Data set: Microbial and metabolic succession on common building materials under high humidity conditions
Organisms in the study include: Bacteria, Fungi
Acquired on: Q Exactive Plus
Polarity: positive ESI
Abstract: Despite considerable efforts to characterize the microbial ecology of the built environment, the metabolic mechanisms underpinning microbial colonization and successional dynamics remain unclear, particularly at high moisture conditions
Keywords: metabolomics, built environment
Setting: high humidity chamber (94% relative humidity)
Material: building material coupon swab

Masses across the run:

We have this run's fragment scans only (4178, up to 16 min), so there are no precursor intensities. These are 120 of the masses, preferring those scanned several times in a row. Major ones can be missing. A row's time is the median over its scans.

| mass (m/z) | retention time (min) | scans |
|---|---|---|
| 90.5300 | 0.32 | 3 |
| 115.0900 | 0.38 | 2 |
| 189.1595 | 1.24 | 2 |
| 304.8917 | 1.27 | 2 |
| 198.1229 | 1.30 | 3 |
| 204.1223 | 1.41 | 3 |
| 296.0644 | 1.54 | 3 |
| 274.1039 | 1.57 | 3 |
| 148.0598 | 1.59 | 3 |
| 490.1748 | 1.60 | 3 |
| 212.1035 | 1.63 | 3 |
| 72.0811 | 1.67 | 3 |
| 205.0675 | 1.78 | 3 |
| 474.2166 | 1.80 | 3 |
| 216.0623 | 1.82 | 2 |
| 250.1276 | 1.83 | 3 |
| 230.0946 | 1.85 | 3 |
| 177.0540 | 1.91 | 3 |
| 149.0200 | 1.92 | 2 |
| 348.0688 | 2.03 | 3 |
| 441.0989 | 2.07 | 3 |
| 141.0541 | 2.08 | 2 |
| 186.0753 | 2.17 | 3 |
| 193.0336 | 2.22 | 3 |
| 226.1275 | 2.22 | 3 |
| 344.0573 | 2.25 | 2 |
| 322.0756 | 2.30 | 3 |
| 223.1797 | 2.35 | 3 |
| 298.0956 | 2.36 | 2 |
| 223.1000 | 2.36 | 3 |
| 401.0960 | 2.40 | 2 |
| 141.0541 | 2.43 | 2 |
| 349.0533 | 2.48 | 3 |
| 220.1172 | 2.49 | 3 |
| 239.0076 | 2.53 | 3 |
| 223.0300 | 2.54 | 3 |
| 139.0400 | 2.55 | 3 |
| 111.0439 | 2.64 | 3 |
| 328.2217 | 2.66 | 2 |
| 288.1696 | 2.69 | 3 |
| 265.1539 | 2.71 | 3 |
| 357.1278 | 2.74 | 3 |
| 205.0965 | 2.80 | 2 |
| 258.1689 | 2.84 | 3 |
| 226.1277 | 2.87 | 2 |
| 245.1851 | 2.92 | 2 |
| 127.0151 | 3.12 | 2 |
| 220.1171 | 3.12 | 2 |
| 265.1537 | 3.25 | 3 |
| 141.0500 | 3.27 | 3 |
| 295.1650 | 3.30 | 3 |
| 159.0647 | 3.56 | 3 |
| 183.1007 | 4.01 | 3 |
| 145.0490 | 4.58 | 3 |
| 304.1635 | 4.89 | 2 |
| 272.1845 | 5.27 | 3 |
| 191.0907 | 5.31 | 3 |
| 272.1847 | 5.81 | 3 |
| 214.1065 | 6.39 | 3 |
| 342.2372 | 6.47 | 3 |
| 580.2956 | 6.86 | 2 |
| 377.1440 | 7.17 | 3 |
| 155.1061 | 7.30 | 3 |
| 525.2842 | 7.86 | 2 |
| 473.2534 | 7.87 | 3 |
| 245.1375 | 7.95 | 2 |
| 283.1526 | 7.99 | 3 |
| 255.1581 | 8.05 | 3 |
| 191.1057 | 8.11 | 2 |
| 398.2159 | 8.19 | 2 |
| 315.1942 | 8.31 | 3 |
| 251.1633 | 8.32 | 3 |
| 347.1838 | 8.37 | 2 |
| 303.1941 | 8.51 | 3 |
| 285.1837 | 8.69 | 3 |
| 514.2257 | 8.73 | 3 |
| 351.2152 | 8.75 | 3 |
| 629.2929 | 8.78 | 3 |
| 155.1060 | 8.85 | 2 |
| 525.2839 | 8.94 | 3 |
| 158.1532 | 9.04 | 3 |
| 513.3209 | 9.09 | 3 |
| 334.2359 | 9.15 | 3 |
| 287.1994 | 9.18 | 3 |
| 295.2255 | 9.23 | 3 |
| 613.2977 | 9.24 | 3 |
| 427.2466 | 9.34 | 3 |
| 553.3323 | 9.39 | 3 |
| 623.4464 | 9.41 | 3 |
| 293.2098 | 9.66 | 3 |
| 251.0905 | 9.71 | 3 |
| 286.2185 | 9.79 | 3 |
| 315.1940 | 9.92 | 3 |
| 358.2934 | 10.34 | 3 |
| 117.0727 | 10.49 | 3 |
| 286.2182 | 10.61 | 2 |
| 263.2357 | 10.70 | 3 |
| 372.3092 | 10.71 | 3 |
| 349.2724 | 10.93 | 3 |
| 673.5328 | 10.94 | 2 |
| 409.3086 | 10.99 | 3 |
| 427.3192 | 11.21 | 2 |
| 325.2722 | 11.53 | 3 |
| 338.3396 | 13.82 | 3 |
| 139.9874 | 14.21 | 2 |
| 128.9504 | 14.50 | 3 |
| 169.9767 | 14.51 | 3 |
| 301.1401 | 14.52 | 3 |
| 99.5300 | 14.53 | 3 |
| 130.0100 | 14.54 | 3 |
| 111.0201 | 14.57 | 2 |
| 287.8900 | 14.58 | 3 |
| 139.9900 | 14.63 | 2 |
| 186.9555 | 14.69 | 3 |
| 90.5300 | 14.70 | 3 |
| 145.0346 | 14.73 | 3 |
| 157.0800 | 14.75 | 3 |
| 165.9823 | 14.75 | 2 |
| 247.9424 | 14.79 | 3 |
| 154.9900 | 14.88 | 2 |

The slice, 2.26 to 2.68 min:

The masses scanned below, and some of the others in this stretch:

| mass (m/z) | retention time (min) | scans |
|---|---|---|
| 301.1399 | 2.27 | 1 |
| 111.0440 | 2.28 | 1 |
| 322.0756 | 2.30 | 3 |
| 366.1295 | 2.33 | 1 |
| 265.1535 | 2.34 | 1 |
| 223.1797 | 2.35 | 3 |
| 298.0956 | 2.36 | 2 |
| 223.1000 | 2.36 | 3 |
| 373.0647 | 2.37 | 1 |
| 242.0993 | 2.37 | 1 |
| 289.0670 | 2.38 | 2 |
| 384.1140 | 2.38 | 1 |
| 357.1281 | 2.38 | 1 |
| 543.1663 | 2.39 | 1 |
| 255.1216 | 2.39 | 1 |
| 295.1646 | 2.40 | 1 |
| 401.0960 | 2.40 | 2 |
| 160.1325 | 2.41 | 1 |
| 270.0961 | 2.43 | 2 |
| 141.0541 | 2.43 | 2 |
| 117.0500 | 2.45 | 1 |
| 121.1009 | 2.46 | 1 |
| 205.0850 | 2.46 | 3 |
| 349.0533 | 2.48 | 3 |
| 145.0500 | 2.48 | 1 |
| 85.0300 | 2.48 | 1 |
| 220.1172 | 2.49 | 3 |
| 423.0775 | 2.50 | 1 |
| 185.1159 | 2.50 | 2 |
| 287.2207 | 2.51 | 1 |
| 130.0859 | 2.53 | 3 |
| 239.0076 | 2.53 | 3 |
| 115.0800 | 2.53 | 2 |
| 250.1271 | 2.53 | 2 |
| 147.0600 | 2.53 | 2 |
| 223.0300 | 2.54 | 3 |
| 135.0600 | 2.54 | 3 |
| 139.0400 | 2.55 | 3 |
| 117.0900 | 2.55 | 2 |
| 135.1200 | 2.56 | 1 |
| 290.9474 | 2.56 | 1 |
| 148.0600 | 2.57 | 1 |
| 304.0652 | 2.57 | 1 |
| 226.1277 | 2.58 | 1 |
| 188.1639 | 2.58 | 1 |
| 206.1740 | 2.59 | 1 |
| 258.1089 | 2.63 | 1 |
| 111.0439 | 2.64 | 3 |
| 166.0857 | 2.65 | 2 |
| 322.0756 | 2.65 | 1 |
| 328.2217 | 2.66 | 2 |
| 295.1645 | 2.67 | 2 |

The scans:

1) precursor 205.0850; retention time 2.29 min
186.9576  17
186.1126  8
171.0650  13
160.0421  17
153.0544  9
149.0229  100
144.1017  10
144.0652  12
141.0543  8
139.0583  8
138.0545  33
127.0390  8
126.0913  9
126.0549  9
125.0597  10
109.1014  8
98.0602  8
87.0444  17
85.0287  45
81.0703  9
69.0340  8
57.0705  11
Tentative composition C12H13O3+.
Fragment ions: 57.0705 C4H9+ | 69.0340 C4H5O+ | 81.0703 C6H9+ | 85.0287 C4H5O2+ | 87.0444 C4H7O2+ | 125.0597 C7H9O2+ (loss of C5H4O) | 127.0390 C6H7O3+ (loss of C6H6) | 141.0543 C7H9O3+ (loss of C5H4) | 149.0229 C8H5O3+ (loss of C4H8) | 153.0544 C8H9O3+ (loss of C4H4)
Chance of each structure for C12H14O4 [M+H-H2O]+: 10% Monobutyl phthalate, CCCCOC(=O)c1ccccc1C(=O)O | 90% something else

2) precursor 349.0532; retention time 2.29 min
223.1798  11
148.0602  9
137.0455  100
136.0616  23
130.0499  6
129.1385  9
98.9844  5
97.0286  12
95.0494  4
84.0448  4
Tentatively Inosine-5'-monophosphate, O=c1nc[nH]c2c1ncn2C1OC(COP(=O)(O)O)C(O)C1O or a related isomer (C10H13N4O8P, [M+H]+). Likely class: Purine nucleotides.
Fragment ions: 84.0448 C4H6NO+ | 95.0494 C6H7O+ | 97.0286 C5H5O2+ | 130.0499 C5H8NO3+ | 137.0455 C5H5N4O+ | 148.0602 C5H10NO4+
Chance of each structure for C10H13N4O8P [M+H]+: 49% Inosine-5'-monophosphate, O=c1nc[nH]c2c1ncn2C1OC(COP(=O)(O)O)C(O)C1O | 51% something else

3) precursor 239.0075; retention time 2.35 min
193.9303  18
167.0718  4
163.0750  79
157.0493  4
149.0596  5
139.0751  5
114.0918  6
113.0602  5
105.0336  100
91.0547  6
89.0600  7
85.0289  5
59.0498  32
Fragments with one fitting formula: 59.0498 C3H7O+. No formula scored well. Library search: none.

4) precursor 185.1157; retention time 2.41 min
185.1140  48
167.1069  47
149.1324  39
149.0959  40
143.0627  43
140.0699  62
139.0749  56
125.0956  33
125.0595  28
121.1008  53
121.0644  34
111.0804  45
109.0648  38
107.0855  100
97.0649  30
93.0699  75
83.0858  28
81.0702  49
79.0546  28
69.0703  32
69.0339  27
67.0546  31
Ion C10H17O3+, likely [M+H]+ of C10H16O3; structure open.
Fragment ions: 67.0546 C5H7+ | 69.0339 C4H5O+ | 69.0703 C5H9+ | 79.0546 C6H7+ | 81.0702 C6H9+ | 83.0858 C6H11+ | 93.0699 C7H9+ (loss of C3H8O3) | 97.0649 C6H9O+ (loss of C4H8O2) | 107.0855 C8H11+ (loss of C2H6O3) | 109.0648 C7H9O+ (loss of C3H8O2) | 111.0804 C7H11O+ (loss of C3H6O2) | 121.0644 C8H9O+ | 121.1008 C9H13+ (loss of CH2O2 + H2O) | 125.0595 C7H9O2+ (loss of C3H8O) | 125.0956 C8H13O+ (loss of C2H4O2) | 139.0749 C8H11O2+ (loss of C2H6O) | 149.0959 C10H13O+ (loss of 2 H2O) | 167.1069 C10H15O2+ (loss of H2O)

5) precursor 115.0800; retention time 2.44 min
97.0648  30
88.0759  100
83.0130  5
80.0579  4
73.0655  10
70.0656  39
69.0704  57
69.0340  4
No formula scored well. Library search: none.

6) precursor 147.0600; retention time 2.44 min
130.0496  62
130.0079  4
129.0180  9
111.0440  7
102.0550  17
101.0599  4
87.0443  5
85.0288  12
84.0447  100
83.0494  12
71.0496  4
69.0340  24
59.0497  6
Fragments with one fitting formula: 84.0447 C4H6NO+, 83.0494 C5H7O+, 69.0340 C4H5O+, 59.0497 C3H7O+. Commonly read as 84.0447 (glutamate or glutamine fragment), though other structures fit. No formula scored well. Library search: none.

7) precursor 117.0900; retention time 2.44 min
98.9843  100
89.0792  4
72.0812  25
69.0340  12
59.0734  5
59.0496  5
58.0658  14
Ion C6H13O2+, likely [M+H]+ of C6H12O2; structure open. Much of the strong signal is not assigned to this ion.

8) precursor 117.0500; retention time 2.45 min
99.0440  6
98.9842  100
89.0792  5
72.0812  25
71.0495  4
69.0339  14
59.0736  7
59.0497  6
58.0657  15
Fragments with one fitting formula: 58.0657 C3H8N+. No formula scored well. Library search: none.

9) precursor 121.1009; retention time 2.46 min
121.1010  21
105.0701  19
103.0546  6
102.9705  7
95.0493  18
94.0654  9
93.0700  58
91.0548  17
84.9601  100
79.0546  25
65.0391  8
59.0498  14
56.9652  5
The ion is C9H13+.

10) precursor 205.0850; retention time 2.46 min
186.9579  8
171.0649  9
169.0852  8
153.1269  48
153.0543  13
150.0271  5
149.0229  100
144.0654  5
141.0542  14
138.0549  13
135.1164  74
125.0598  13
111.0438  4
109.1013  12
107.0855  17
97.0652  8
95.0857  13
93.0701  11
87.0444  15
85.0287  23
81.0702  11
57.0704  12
Tentative composition C12H13O3+.
Fragment ions: 57.0704 C4H9+ | 81.0702 C6H9+ | 85.0287 C4H5O2+ | 87.0444 C4H7O2+ | 93.0701 C7H9+ | 97.0652 C6H9O+ | 107.0855 C8H11+ (loss of C4H2O3) | 111.0438 C6H7O2+ (loss of C6H6O) | 125.0598 C7H9O2+ (loss of C5H4O) | 141.0542 C7H9O3+ (loss of C5H4) | 149.0229 C8H5O3+ (loss of C4H8) | 153.0543 C8H9O3+ (loss of C4H4)
Chance of each structure for C12H14O4 [M+H-H2O]+: 14% Monobutyl phthalate, CCCCOC(=O)c1ccccc1C(=O)O | 86% something else

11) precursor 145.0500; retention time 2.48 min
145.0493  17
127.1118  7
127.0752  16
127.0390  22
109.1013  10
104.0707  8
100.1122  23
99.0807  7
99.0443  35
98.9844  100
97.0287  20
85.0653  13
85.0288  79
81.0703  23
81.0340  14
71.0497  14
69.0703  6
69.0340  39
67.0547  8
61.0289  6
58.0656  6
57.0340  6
Neutral losses: H2O to 127.0390, CH2O2 to 99.0443, C2H4O2 to 85.0288, C2H2O3 to 71.0497. Fragments with one fitting formula: 127.0390 C6H7O3+, 99.0443 C5H7O2+, 97.0287 C5H5O2+, 85.0653 C5H9O+, 85.0288 C4H5O2+, 81.0340 C5H5O+, 71.0497 C4H7O+, 69.0703 C5H9+, 69.0340 C4H5O+, 67.0547 C5H7+, 61.0289 C2H5O2+, 57.0340 C3H5O+. No formula scored well. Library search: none.

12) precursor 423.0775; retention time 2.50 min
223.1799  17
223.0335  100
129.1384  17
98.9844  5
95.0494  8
Tentative composition C10H26NaO12P2+. Another ion of the same compound would help confirm this.
Fragment ions: 95.0494 C6H7O+ | 223.0335 C5H13NaO6P+

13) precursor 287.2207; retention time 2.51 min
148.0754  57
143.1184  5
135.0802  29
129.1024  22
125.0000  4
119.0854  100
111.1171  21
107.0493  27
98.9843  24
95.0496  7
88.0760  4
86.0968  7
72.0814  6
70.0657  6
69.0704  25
Fragments with one fitting formula: 111.1171 C8H15+, 86.0968 C5H12N+, 72.0814 C4H10N+, 70.0657 C4H8N+, 69.0704 C5H9+. No formula scored well. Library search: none.

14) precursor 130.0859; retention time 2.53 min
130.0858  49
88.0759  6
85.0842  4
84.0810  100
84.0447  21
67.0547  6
Tentatively Pipecolic acid, O=C(O)C1CCCCN1 (C6H11NO2, [M+H]+).
Fragment ions: 67.0547 C5H7+ (loss of CH5NO2) | 84.0447 C4H6NO+ (loss of C2H6O) | 84.0810 C5H10N+ (loss of CH2O2) | 88.0759 C4H10NO+ (loss of C2H2O) | 130.0858 C6H12NO2+ (precursor)
Chance of each structure for C6H11NO2 [M+H]+: 68% Pipecolic acid, O=C(O)C1CCCCN1 | 32% something else

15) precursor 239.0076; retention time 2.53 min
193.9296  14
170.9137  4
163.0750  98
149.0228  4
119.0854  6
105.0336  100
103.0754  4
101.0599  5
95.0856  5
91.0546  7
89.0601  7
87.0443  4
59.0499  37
No formula scored well. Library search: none.

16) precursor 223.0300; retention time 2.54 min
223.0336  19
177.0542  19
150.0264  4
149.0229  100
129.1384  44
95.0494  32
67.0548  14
No formula scored well. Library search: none.

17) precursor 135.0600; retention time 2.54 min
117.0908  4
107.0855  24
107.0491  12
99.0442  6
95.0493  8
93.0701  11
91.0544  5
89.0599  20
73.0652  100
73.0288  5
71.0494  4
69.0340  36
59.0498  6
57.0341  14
Fragments with one fitting formula: 73.0652 C4H9O+, 59.0498 C3H7O+, 57.0341 C3H5O+. No formula scored well. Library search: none.

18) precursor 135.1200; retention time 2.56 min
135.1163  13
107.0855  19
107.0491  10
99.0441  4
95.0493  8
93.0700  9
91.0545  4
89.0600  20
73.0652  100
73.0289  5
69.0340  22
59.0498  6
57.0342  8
No formula scored well. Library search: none.

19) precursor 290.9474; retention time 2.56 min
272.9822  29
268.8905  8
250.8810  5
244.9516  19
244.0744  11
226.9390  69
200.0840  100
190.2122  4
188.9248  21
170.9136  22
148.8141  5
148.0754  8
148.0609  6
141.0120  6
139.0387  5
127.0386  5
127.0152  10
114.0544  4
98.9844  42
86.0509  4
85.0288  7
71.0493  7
Reads as inorganic or metal-containing ion. This scan alone may not settle the call.

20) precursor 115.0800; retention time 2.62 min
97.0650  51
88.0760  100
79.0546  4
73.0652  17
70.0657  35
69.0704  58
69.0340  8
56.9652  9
No formula scored well. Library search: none.

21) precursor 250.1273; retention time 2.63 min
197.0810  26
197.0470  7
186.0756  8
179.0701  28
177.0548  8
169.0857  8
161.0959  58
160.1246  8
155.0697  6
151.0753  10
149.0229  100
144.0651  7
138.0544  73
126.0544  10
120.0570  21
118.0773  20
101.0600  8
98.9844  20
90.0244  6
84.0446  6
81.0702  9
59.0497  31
Ion C10H20NO6+, likely [M+H]+ of C10H19NO6; structure open. Likely class: Organooxygen compounds.
Fragment ions: 59.0497 C3H7O+ | 81.0702 C6H9+ | 84.0446 C4H6NO+ | 101.0600 C5H9O2+ | 118.0773 C9H10+• | 120.0570 C8H8O+• | 126.0544 C6H8NO2+ | 138.0544 C7H8NO2+ | 144.0651 C6H10NO3+ | 151.0753 C9H11O2+ | 155.0697 C8H11O3+ | 169.0857 C9H13O3+ | 179.0701 C10H11O3+ | 186.0756 C8H12NO4+ | 197.0810 C10H13O4+ (loss of 2 H2O + NH3)

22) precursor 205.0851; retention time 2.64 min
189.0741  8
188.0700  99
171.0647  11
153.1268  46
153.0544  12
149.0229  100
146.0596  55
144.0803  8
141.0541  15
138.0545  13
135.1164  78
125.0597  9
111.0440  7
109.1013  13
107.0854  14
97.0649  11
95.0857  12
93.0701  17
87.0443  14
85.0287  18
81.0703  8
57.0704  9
Tentative composition C12H13O3+. Much of the strong signal is not assigned to this ion.

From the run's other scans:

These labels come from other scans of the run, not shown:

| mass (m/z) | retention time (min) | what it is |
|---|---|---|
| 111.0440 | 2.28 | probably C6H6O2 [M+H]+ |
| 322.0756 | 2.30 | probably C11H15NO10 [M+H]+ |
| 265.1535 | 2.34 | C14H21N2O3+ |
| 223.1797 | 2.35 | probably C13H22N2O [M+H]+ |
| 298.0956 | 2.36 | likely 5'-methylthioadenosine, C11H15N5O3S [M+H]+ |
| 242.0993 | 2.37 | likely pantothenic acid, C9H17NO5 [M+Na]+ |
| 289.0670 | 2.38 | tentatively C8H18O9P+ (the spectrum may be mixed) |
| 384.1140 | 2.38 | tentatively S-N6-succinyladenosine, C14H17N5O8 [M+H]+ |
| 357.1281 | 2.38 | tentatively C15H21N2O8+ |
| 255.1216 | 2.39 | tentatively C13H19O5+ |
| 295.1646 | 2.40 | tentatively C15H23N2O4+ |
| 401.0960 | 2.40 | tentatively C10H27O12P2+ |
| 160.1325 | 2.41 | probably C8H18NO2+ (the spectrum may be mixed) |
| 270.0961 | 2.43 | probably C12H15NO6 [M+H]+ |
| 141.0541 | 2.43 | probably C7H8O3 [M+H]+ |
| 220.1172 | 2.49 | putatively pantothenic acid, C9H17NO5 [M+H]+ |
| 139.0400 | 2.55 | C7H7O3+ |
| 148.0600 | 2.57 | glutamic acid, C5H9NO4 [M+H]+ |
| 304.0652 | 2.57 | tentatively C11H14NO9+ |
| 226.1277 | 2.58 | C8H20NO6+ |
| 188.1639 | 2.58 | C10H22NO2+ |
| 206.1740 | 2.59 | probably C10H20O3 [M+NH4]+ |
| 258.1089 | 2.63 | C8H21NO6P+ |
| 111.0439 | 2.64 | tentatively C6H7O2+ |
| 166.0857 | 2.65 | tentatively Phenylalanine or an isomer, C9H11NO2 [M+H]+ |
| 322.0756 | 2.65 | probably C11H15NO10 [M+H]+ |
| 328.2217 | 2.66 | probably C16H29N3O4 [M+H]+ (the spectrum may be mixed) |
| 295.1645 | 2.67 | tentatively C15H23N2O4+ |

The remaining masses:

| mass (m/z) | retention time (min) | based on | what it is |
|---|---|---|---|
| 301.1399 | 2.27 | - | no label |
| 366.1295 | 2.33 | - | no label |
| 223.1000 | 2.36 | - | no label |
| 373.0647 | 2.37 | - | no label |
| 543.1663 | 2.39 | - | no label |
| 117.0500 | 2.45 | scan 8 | no label |
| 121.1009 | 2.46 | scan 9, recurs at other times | probably C9H13+ (perhaps background, or a peak's tail) |
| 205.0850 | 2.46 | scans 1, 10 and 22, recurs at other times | tentatively C12H13O3+ (perhaps background, or a peak's tail) |
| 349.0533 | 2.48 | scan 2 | tentatively Inosine-5'-monophosphate or an isomer, C10H13N4O8P [M+H]+ |
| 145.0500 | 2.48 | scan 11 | no label |
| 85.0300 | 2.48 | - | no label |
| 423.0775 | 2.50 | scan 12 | tentatively C10H26NaO12P2+ |
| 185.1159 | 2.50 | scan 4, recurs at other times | probably C10H16O3 [M+H]+ (perhaps background, or a peak's tail) |
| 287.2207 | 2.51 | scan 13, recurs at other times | no label (perhaps background, or a peak's tail) |
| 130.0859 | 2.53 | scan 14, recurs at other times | tentatively Pipecolic acid, C6H11NO2 [M+H]+ (perhaps background, or a peak's tail) |
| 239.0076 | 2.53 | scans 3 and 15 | no label |
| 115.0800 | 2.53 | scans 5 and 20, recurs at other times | no label (perhaps background, or a peak's tail) |
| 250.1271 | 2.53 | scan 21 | probably C10H19NO6 [M+H]+ |
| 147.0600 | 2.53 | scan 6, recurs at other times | no label (perhaps background, or a peak's tail) |
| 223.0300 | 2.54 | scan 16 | no label |
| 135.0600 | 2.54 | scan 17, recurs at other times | no label (perhaps background, or a peak's tail) |
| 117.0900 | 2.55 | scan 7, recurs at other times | probably C6H12O2 [M+H]+ (the spectrum may be mixed) (perhaps background, or a peak's tail) |
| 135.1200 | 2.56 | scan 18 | no label |
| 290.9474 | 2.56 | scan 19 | probably an inorganic or metal-containing ion |